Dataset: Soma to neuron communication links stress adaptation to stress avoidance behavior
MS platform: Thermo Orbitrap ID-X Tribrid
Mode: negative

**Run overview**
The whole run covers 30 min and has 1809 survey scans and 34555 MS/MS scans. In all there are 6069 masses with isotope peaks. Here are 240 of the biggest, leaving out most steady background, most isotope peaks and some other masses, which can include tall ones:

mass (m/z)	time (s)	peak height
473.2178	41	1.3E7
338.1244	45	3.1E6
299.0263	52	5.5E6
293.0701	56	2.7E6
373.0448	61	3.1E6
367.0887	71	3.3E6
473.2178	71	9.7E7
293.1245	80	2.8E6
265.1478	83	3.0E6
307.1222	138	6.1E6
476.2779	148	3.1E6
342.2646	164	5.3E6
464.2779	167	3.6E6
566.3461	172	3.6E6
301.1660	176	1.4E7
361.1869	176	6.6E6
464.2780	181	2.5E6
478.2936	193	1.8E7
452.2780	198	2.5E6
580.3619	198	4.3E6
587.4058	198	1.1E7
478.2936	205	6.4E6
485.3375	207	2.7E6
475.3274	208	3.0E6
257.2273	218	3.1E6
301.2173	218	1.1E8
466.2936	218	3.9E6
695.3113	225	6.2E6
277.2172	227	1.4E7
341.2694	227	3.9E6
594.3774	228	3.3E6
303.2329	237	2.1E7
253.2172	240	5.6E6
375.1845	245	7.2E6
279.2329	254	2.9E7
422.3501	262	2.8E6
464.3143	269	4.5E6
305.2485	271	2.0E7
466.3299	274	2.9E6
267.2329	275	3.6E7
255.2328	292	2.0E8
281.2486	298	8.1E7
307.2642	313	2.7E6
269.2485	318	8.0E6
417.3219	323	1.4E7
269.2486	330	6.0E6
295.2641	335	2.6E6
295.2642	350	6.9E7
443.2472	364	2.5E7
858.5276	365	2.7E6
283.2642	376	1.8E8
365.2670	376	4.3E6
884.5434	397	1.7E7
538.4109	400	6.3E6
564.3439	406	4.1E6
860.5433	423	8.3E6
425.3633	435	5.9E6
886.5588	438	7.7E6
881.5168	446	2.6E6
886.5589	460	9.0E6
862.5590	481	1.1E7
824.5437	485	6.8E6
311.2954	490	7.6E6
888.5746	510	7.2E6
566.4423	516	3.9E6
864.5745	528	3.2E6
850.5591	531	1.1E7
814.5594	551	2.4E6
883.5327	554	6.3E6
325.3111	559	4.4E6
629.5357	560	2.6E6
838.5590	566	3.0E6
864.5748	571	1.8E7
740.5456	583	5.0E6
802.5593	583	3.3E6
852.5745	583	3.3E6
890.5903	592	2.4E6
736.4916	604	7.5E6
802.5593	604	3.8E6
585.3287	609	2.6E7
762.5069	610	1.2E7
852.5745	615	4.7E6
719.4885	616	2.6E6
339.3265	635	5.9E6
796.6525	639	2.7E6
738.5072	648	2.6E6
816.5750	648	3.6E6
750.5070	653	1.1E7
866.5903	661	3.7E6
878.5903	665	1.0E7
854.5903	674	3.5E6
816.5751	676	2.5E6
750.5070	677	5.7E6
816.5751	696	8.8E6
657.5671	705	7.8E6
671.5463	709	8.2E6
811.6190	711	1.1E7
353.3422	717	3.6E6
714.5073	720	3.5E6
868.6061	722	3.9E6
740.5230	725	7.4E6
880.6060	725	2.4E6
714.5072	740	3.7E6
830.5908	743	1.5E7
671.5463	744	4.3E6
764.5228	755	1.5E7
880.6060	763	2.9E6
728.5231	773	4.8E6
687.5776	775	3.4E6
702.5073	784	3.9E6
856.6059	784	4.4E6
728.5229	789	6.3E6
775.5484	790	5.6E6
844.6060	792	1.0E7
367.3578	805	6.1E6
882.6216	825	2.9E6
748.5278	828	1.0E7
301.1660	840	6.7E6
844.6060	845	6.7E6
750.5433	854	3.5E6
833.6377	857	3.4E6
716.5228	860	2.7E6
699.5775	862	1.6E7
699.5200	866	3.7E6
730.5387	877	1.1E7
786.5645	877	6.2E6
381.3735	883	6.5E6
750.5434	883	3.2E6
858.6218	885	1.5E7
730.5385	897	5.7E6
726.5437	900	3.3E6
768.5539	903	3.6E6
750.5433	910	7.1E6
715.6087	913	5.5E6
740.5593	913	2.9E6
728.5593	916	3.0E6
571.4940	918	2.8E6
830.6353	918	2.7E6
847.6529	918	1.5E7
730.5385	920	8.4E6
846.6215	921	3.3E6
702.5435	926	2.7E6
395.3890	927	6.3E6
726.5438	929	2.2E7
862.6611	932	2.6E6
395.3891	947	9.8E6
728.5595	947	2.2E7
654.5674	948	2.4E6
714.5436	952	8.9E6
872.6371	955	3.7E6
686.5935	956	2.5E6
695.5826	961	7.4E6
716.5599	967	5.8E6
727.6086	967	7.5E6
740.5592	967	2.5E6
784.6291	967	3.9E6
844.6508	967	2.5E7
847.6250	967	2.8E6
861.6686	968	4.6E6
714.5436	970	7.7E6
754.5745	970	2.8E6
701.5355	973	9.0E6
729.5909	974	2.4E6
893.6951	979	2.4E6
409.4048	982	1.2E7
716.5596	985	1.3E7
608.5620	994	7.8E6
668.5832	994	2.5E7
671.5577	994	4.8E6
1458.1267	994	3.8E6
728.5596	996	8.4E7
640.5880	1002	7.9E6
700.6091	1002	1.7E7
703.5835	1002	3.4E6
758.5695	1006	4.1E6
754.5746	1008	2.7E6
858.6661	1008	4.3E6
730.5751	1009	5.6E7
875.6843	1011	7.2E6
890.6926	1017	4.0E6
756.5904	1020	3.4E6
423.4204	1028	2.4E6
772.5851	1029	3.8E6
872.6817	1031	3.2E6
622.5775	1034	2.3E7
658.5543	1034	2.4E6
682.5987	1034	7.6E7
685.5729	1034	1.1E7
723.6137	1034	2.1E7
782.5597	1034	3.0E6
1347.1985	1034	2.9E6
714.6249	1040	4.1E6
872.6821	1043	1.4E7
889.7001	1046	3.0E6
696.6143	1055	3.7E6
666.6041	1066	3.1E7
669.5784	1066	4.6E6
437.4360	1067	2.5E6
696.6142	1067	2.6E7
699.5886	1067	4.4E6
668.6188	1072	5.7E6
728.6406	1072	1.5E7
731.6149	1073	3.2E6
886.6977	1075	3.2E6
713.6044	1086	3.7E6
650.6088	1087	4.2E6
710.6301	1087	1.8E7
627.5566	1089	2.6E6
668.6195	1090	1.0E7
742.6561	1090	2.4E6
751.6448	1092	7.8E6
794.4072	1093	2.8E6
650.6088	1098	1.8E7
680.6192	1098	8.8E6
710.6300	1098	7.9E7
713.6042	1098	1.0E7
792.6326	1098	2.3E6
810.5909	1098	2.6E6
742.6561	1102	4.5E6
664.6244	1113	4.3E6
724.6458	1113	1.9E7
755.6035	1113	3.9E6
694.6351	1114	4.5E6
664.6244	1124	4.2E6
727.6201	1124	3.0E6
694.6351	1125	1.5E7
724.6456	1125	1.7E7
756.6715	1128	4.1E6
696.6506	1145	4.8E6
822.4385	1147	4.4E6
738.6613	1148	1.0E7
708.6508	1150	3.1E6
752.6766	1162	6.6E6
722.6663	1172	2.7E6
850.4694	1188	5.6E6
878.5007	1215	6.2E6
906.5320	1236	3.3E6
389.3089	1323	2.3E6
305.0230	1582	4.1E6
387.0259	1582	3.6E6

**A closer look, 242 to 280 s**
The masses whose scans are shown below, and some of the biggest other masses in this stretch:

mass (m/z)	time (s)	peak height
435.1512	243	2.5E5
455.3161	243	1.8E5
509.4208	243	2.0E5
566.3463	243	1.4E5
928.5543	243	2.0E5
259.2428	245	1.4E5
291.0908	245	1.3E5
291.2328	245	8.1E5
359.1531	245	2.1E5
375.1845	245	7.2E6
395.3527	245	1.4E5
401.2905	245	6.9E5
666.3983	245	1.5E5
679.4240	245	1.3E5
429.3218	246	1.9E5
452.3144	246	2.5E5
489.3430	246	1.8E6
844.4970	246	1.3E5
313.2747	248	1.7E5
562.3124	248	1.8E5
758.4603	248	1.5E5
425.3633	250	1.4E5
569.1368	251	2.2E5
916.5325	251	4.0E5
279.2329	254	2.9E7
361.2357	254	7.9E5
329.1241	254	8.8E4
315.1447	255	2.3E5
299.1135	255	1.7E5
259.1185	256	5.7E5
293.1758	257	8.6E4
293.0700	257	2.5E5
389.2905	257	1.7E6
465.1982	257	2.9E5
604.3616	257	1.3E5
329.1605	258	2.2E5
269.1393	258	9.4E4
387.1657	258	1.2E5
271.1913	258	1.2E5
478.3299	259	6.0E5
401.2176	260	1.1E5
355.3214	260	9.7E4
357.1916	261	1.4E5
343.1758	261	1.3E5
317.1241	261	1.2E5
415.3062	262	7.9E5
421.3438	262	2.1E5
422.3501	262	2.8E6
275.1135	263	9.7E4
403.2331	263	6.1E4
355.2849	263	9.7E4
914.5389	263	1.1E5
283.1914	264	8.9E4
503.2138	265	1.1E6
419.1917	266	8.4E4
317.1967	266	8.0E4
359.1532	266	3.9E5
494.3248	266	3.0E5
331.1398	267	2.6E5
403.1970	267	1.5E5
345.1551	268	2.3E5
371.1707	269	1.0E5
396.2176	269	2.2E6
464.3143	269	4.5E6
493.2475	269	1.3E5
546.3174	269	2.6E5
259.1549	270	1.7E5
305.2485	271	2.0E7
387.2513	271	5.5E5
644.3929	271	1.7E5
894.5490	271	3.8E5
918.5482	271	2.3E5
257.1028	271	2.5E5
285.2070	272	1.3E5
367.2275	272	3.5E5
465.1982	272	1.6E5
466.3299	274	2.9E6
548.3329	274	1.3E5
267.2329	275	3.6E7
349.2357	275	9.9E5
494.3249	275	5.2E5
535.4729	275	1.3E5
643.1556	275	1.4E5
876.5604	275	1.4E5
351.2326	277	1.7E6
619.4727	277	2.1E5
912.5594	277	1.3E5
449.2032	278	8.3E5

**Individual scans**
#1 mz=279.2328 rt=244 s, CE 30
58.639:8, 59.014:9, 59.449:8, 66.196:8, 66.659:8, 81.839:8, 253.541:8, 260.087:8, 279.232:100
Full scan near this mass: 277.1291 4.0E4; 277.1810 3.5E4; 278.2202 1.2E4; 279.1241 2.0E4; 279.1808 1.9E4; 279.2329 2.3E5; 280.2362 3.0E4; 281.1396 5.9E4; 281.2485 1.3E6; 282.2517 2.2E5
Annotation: Composition C18H31O2-; not identified further. Another ion of the same compound would help confirm this.

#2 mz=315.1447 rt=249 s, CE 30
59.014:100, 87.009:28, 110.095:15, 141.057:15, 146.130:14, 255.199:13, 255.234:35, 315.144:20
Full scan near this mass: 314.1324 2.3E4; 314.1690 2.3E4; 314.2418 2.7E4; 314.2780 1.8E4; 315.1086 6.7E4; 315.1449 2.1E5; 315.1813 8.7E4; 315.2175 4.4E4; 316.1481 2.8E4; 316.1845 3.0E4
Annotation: Tentative composition C15H23O7-. This scan alone may not settle the call.
Fragment ions:
m/z 59.014 C2H3O2-
m/z 87.009 C3H3O3-
m/z 315.144 C15H23O7- precursor

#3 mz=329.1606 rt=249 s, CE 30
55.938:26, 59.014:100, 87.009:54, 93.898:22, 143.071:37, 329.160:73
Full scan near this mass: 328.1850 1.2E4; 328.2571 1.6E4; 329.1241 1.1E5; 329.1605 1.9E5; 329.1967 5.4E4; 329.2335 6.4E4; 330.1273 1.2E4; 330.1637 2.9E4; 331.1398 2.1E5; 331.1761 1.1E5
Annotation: Tentative composition C16H25O7-. This scan alone may not settle the call. The spectrum may be mixed.
Fragment ions:
m/z 59.014 C2H3O2-
m/z 87.009 C3H3O3-
m/z 143.071 C7H11O3- (C9H14O4 lost)
m/z 329.160 C16H25O7- precursor

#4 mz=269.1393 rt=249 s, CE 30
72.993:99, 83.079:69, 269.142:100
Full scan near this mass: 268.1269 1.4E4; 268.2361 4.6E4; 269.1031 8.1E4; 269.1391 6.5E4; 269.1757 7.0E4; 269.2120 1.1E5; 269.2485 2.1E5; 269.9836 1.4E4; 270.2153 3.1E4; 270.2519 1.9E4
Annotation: Composition C14H21O5-; not identified further. This scan alone may not settle the call. The spectrum may be mixed.
Fragment ions:
m/z 72.993 C2HO3- (C12H20O2 lost)
m/z 269.142 C14H21O5- precursor

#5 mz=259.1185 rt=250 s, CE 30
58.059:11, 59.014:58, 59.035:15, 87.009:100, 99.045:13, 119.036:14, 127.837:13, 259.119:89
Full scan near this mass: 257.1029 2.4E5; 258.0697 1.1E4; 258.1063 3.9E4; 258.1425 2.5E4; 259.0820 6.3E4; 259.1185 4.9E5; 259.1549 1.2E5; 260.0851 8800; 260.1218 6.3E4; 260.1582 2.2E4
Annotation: Likely formula C11H18O4 ([M+HCOO]-, ion C12H19O6-).
Fragment ions:
m/z 59.014 C2H3O2-
m/z 87.009 C3H3O3- (C9H16O3 lost)
m/z 99.045 C5H7O2- (C7H12O4 lost)
m/z 259.119 C12H19O6- precursor

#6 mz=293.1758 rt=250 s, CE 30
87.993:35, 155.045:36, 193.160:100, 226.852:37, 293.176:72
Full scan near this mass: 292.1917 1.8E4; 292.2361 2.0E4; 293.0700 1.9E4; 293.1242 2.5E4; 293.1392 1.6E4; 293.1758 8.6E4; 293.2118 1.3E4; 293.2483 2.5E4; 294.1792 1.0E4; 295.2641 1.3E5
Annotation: Tentative composition C17H25O4-. The spectrum may be mixed.

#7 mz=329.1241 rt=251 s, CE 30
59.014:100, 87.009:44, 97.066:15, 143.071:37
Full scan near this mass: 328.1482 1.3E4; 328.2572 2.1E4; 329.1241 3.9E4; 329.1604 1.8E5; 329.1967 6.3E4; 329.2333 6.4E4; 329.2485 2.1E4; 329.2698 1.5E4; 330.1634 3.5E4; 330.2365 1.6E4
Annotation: Composition C15H21O8-; not identified further. This scan alone may not settle the call. The spectrum may be mixed.
Fragment ions:
m/z 59.014 C2H3O2-
m/z 87.009 C3H3O3-
m/z 97.066 C6H9O-
m/z 143.071 C7H11O3- (C8H10O5 lost)

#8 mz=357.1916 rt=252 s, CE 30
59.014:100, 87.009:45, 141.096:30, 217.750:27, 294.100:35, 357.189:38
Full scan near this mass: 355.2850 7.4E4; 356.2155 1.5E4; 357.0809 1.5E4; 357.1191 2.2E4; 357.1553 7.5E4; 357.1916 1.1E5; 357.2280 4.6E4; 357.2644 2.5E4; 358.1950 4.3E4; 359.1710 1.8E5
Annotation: Tentative composition C18H29O7-. The spectrum may be mixed.
Fragment ions:
m/z 59.014 C2H3O2-
m/z 87.009 C3H3O3-
m/z 357.189 C18H29O7- precursor

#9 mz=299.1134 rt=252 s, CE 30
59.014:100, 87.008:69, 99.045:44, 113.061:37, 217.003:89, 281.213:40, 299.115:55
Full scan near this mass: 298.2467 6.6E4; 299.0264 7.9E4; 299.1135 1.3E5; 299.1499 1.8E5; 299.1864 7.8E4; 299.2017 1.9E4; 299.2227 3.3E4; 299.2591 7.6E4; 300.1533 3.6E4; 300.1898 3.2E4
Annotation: Tentative composition C14H19O7-. This scan alone may not settle the call. The spectrum may be mixed.
Fragment ions:
m/z 59.014 C2H3O2-
m/z 87.008 C3H3O3-
m/z 99.045 C5H7O2-
m/z 113.061 C6H9O2- (C8H10O5 lost)
m/z 299.115 C14H19O7- precursor

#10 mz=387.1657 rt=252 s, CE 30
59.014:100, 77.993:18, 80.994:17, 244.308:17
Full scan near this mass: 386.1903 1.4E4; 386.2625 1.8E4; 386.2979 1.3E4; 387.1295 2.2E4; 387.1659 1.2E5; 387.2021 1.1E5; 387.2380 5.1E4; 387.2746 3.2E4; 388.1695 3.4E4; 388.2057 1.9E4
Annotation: Tentative composition C18H27O9-. The spectrum may be mixed.
Fragment ions:
m/z 59.014 C2H3O2-

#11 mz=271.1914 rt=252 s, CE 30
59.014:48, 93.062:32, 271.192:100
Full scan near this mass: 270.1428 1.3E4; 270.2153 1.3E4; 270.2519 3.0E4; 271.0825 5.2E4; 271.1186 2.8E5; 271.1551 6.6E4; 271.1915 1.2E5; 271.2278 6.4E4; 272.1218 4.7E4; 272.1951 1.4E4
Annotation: Composition C15H27O4-; not identified further. This scan alone may not settle the call. The spectrum may be mixed.
Fragment ions:
m/z 59.014 C2H3O2-
m/z 271.192 C15H27O4- precursor

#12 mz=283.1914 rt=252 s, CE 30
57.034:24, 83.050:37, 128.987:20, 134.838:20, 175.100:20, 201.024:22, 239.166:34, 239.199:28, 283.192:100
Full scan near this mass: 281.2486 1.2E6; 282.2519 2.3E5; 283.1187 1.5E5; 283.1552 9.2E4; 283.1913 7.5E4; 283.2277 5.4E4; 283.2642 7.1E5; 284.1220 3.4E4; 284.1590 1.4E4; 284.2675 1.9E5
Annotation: Composition C16H27O4-; not identified further. This scan alone may not settle the call. The spectrum may be mixed.

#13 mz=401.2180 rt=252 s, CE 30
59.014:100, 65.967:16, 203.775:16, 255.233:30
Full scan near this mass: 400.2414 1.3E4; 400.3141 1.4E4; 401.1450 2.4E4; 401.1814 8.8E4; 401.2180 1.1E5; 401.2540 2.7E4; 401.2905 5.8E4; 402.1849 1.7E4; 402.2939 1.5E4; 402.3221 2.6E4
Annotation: Tentative composition C20H33O8-. The spectrum may be mixed.
Fragment ions:
m/z 59.014 C2H3O2-
m/z 255.233 C16H31O2- (C4H2O6 lost)

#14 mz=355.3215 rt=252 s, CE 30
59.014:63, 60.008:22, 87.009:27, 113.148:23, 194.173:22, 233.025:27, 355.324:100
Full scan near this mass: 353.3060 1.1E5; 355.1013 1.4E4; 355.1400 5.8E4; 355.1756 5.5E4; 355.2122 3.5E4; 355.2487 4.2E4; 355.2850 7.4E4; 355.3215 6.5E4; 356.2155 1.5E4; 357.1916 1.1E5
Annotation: Tentative composition C22H43O3-. This scan alone may not settle the call. The spectrum may be mixed.

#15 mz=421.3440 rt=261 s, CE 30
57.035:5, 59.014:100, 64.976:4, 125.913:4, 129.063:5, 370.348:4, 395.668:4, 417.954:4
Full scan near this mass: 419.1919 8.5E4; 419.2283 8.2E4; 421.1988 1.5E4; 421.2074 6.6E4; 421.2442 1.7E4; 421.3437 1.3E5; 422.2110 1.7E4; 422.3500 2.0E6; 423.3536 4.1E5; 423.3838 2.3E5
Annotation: Unassigned.

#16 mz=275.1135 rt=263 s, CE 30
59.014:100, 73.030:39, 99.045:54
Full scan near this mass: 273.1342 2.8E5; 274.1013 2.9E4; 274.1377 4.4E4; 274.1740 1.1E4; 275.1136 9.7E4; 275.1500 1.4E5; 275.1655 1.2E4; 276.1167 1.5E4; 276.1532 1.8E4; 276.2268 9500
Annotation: Tentative composition C12H19O7-. The spectrum may be mixed.
Fragment ions:
m/z 59.014 C2H3O2-
m/z 73.030 C3H5O2-
m/z 99.045 C5H7O2- (C7H12O5 lost)

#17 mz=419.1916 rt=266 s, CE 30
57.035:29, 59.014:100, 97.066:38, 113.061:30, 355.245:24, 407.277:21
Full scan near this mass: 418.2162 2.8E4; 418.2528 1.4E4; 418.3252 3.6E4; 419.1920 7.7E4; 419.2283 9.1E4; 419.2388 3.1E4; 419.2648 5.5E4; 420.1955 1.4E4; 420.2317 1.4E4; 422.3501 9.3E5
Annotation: Tentative composition C19H31O10-. This scan alone may not settle the call. The spectrum may be mixed.
Fragment ions:
m/z 57.035 C3H5O-
m/z 59.014 C2H3O2-
m/z 97.066 C6H9O-
m/z 113.061 C6H9O2-

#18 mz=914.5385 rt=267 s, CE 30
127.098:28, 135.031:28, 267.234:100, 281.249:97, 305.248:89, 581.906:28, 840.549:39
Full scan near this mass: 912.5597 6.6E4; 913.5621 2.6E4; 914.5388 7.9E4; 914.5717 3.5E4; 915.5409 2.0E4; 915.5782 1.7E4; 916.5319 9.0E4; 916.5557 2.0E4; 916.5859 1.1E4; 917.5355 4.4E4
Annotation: Tentative composition C47H81NO14P-. Another ion of the same compound would help confirm this.
Fragment ions:
m/z 267.234 C17H31O2-
m/z 281.249 C18H33O2-
m/z 305.248 C20H33O2-

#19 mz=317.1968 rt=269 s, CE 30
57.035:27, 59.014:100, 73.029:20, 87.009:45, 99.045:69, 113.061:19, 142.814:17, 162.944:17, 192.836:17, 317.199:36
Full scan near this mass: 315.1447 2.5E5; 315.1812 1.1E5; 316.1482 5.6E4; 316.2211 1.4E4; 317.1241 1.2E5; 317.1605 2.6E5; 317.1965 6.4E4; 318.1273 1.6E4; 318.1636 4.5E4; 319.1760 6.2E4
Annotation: Composition C16H29O6-; not identified further.
Fragment ions:
m/z 57.035 C3H5O-
m/z 59.014 C2H3O2-
m/z 73.029 C3H5O2-
m/z 87.009 C3H3O3-
m/z 99.045 C5H7O2-
m/z 113.061 C6H9O2-
m/z 317.199 C16H29O6- precursor

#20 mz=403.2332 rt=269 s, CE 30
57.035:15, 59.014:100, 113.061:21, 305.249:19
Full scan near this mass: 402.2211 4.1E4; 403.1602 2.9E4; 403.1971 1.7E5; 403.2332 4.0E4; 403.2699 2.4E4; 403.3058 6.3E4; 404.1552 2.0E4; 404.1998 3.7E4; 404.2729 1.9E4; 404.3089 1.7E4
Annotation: Composition C20H35O8-; not identified further.
Fragment ions:
m/z 57.035 C3H5O-
m/z 59.014 C2H3O2-
m/z 113.061 C6H9O2-

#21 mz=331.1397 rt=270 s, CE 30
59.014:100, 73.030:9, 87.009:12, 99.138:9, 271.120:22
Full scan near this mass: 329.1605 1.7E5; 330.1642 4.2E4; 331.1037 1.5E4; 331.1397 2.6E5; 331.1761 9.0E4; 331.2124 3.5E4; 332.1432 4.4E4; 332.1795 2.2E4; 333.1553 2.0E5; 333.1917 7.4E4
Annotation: Composition C15H23O8-; not identified further.
Fragment ions:
m/z 59.014 C2H3O2-
m/z 73.030 C3H5O2-
m/z 87.009 C3H3O3-

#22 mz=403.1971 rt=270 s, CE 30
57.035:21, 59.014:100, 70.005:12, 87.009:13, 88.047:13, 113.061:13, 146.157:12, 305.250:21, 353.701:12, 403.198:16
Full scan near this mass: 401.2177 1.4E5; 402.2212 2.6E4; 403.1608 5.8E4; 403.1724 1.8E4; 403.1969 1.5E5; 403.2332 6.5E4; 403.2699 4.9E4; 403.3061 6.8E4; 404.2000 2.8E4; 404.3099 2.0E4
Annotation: Composition C19H31O9-; not identified further.
Fragment ions:
m/z 57.035 C3H5O-
m/z 59.014 C2H3O2-
m/z 87.009 C3H3O3-
m/z 113.061 C6H9O2-
m/z 403.198 C19H31O9- precursor

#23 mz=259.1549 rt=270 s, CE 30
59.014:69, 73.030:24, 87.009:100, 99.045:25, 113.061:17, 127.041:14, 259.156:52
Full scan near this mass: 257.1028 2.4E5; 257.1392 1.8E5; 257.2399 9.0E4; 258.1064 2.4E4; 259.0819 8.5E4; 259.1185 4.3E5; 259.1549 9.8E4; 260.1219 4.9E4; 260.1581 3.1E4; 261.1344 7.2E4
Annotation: Composition C13H23O5-; not identified further.
Fragment ions:
m/z 59.014 C2H3O2-
m/z 73.030 C3H5O2- (C10H18O3 lost)
m/z 87.009 C3H3O3- (C10H20O2 lost)
m/z 99.045 C5H7O2- (C8H16O3 lost)
m/z 113.061 C6H9O2- (C7H14O3 lost)
m/z 127.041 C6H7O3- (C7H16O2 lost)
m/z 259.156 C13H23O5- precursor

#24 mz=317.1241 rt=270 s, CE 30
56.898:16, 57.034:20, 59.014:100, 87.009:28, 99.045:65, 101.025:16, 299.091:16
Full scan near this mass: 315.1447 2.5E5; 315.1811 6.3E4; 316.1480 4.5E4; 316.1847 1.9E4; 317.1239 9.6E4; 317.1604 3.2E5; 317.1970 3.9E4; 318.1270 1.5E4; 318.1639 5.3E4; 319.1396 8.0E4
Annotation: Composition C14H21O8-; not identified further.
Fragment ions:
m/z 57.034 C3H5O-
m/z 59.014 C2H3O2-
m/z 87.009 C3H3O3-
m/z 99.045 C5H7O2-
m/z 101.025 C4H5O3-

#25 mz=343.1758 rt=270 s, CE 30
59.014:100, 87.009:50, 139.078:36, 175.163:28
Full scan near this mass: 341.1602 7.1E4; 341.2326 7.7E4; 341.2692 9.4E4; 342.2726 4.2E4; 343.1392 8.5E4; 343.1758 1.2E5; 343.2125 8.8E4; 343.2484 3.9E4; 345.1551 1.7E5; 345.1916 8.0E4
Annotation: Composition C17H27O7-; not identified further.
Fragment ions:
m/z 59.014 C2H3O2-
m/z 87.009 C3H3O3-

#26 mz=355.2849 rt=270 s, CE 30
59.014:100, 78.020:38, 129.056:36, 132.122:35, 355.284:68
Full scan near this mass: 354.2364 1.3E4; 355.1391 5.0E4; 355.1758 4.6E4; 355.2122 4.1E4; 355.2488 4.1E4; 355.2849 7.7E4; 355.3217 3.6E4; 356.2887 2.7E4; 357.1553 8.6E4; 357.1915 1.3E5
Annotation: Composition C21H39O4-; not identified further.
Fragment ions:
m/z 59.014 C2H3O2-
m/z 129.056 C6H9O3-
m/z 355.284 C21H39O4- precursor

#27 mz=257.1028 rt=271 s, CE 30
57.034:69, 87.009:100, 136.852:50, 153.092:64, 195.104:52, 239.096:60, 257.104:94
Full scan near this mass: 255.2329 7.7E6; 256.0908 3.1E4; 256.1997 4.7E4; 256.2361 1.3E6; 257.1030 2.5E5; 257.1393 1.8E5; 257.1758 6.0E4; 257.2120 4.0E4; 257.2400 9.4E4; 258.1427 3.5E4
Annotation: Composition C12H17O6-; not identified further.
Fragment ions:
m/z 57.034 C3H5O-
m/z 87.009 C3H3O3- (C9H14O3 lost)
m/z 153.092 C9H13O2- (C3H4O4 lost)
m/z 257.104 C12H17O6- precursor

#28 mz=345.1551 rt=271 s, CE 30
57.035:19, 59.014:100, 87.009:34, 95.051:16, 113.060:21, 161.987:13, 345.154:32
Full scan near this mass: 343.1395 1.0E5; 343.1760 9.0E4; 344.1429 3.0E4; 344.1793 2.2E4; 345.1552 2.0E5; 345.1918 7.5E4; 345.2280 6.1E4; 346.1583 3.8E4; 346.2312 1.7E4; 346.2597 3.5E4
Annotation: Composition C16H25O8-; not identified further.
Fragment ions:
m/z 57.035 C3H5O-
m/z 59.014 C2H3O2-
m/z 87.009 C3H3O3-
m/z 95.051 C6H7O-
m/z 113.060 C6H9O2-
m/z 345.154 C16H25O8- precursor

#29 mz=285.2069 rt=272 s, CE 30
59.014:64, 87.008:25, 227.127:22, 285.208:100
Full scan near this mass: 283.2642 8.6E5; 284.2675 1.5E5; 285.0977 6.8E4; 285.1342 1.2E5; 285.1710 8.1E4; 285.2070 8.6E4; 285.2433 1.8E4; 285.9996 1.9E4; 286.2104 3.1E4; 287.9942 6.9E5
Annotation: Composition C16H29O4-; not identified further.
Fragment ions:
m/z 59.014 C2H3O2-
m/z 87.008 C3H3O3- (C13H26O lost)
m/z 285.208 C16H29O4- precursor

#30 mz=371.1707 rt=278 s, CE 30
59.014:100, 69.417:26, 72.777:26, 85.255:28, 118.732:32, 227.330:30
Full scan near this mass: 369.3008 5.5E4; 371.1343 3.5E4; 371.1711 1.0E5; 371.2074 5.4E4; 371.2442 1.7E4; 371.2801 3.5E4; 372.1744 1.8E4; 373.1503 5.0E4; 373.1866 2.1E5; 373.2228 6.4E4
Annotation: Composition C18H27O8-; not identified further. This scan alone may not settle the call. The spectrum may be mixed.

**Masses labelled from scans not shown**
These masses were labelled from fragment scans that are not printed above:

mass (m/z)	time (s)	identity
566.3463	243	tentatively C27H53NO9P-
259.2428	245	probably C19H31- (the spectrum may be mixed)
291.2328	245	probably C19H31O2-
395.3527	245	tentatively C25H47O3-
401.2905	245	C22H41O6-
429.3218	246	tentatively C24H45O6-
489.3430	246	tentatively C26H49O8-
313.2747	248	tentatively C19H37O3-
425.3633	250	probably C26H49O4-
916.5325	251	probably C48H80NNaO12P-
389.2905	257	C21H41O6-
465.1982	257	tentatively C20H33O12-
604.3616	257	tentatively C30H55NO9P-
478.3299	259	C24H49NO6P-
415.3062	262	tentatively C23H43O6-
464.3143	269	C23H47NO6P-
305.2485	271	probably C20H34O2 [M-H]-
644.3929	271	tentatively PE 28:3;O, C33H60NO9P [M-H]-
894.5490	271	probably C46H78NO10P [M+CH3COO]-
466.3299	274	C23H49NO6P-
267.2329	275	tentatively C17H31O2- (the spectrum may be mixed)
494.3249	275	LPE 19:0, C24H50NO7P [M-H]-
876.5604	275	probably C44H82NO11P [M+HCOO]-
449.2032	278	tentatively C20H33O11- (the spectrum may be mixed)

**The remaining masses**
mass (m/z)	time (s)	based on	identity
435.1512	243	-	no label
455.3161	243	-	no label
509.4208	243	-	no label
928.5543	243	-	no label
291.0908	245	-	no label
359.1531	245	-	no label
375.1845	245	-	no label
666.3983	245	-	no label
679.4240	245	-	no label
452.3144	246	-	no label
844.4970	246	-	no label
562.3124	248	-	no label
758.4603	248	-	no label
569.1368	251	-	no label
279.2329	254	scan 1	probably C18H31O2-
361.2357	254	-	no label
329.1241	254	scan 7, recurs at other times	probably C15H21O8- (the spectrum may be mixed) (perhaps background, or a peak's tail)
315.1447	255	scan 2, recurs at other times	tentatively C15H23O7- (perhaps background, or a peak's tail)
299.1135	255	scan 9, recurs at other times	tentatively C14H19O7- (the spectrum may be mixed) (perhaps background, or a peak's tail)
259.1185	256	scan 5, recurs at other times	probably C11H18O4 [M+HCOO]- (perhaps background, or a peak's tail)
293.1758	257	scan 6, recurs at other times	tentatively C17H25O4- (the spectrum may be mixed) (perhaps background, or a peak's tail)
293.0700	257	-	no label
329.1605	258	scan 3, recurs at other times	tentatively C16H25O7- (the spectrum may be mixed) (perhaps background, or a peak's tail)
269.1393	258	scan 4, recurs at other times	probably C14H21O5- (the spectrum may be mixed) (perhaps background, or a peak's tail)
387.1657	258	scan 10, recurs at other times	tentatively C18H27O9- (the spectrum may be mixed) (perhaps background, or a peak's tail)
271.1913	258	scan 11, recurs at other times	probably C15H27O4- (the spectrum may be mixed) (perhaps background, or a peak's tail)
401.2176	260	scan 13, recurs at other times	tentatively C20H33O8- (the spectrum may be mixed) (perhaps background, or a peak's tail)
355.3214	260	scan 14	tentatively C22H43O3- (the spectrum may be mixed)
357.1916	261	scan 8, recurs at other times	tentatively C18H29O7- (the spectrum may be mixed) (perhaps background, or a peak's tail)
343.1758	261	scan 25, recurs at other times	C17H27O7- (perhaps background, or a peak's tail)
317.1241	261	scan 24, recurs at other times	C14H21O8- (perhaps background, or a peak's tail)
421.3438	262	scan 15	no label
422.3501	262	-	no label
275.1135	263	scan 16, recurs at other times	tentatively C12H19O7- (the spectrum may be mixed) (perhaps background, or a peak's tail)
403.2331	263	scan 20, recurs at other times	C20H35O8- (perhaps background, or a peak's tail)
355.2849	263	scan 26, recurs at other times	C21H39O4- (perhaps background, or a peak's tail)
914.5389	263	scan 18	tentatively C47H81NO14P-
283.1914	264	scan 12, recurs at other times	probably C16H27O4- (the spectrum may be mixed) (perhaps background, or a peak's tail)
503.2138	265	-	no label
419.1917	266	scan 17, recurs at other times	tentatively C19H31O10- (the spectrum may be mixed) (perhaps background, or a peak's tail)
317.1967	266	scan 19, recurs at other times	C16H29O6- (perhaps background, or a peak's tail)
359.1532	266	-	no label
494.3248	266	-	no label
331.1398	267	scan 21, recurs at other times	C15H23O8- (perhaps background, or a peak's tail)
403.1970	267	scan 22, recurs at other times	C19H31O9- (perhaps background, or a peak's tail)
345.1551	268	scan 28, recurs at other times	C16H25O8- (perhaps background, or a peak's tail)
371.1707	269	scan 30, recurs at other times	probably C18H27O8- (the spectrum may be mixed) (perhaps background, or a peak's tail)
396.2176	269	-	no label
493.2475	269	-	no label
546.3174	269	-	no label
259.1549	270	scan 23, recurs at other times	C13H23O5- (perhaps background, or a peak's tail)
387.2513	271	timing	probably [M-H+CH3COONa]- of the molecule that gives 305.2485 (C20H34O2)
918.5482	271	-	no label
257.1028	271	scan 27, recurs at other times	C12H17O6- (perhaps background, or a peak's tail)
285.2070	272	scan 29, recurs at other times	C16H29O4- (perhaps background, or a peak's tail)
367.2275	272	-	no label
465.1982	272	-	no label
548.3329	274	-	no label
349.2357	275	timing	probably [M-H+CH3COONa]- of the molecule that gives 267.2329 (tentatively C17H32O2)
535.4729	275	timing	probably [2M-H]- of the molecule that gives 267.2329 (tentatively C17H32O2)
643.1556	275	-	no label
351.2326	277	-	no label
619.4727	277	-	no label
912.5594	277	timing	probably [M-H+CH3COONa]- of the molecule that gives 876.5604 (C44H82NO11P)

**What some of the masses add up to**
- At 271 s, 2 masses probably come from one molecule, C20H34O2: 305.2485 [M-H]- and 387.2513 [M-H+CH3COONa]-.
- At 275 s, 2 masses probably come from one molecule, C44H82NO11P: 876.5604 [M+HCOO]- and 912.5594 [M-H+CH3COONa]-.
- At 275 s, 3 masses probably come from one molecule, C17H32O2: 267.2329 [M-H]-, 349.2357 [M-H+CH3COONa]- and 535.4729 [2M-H]-.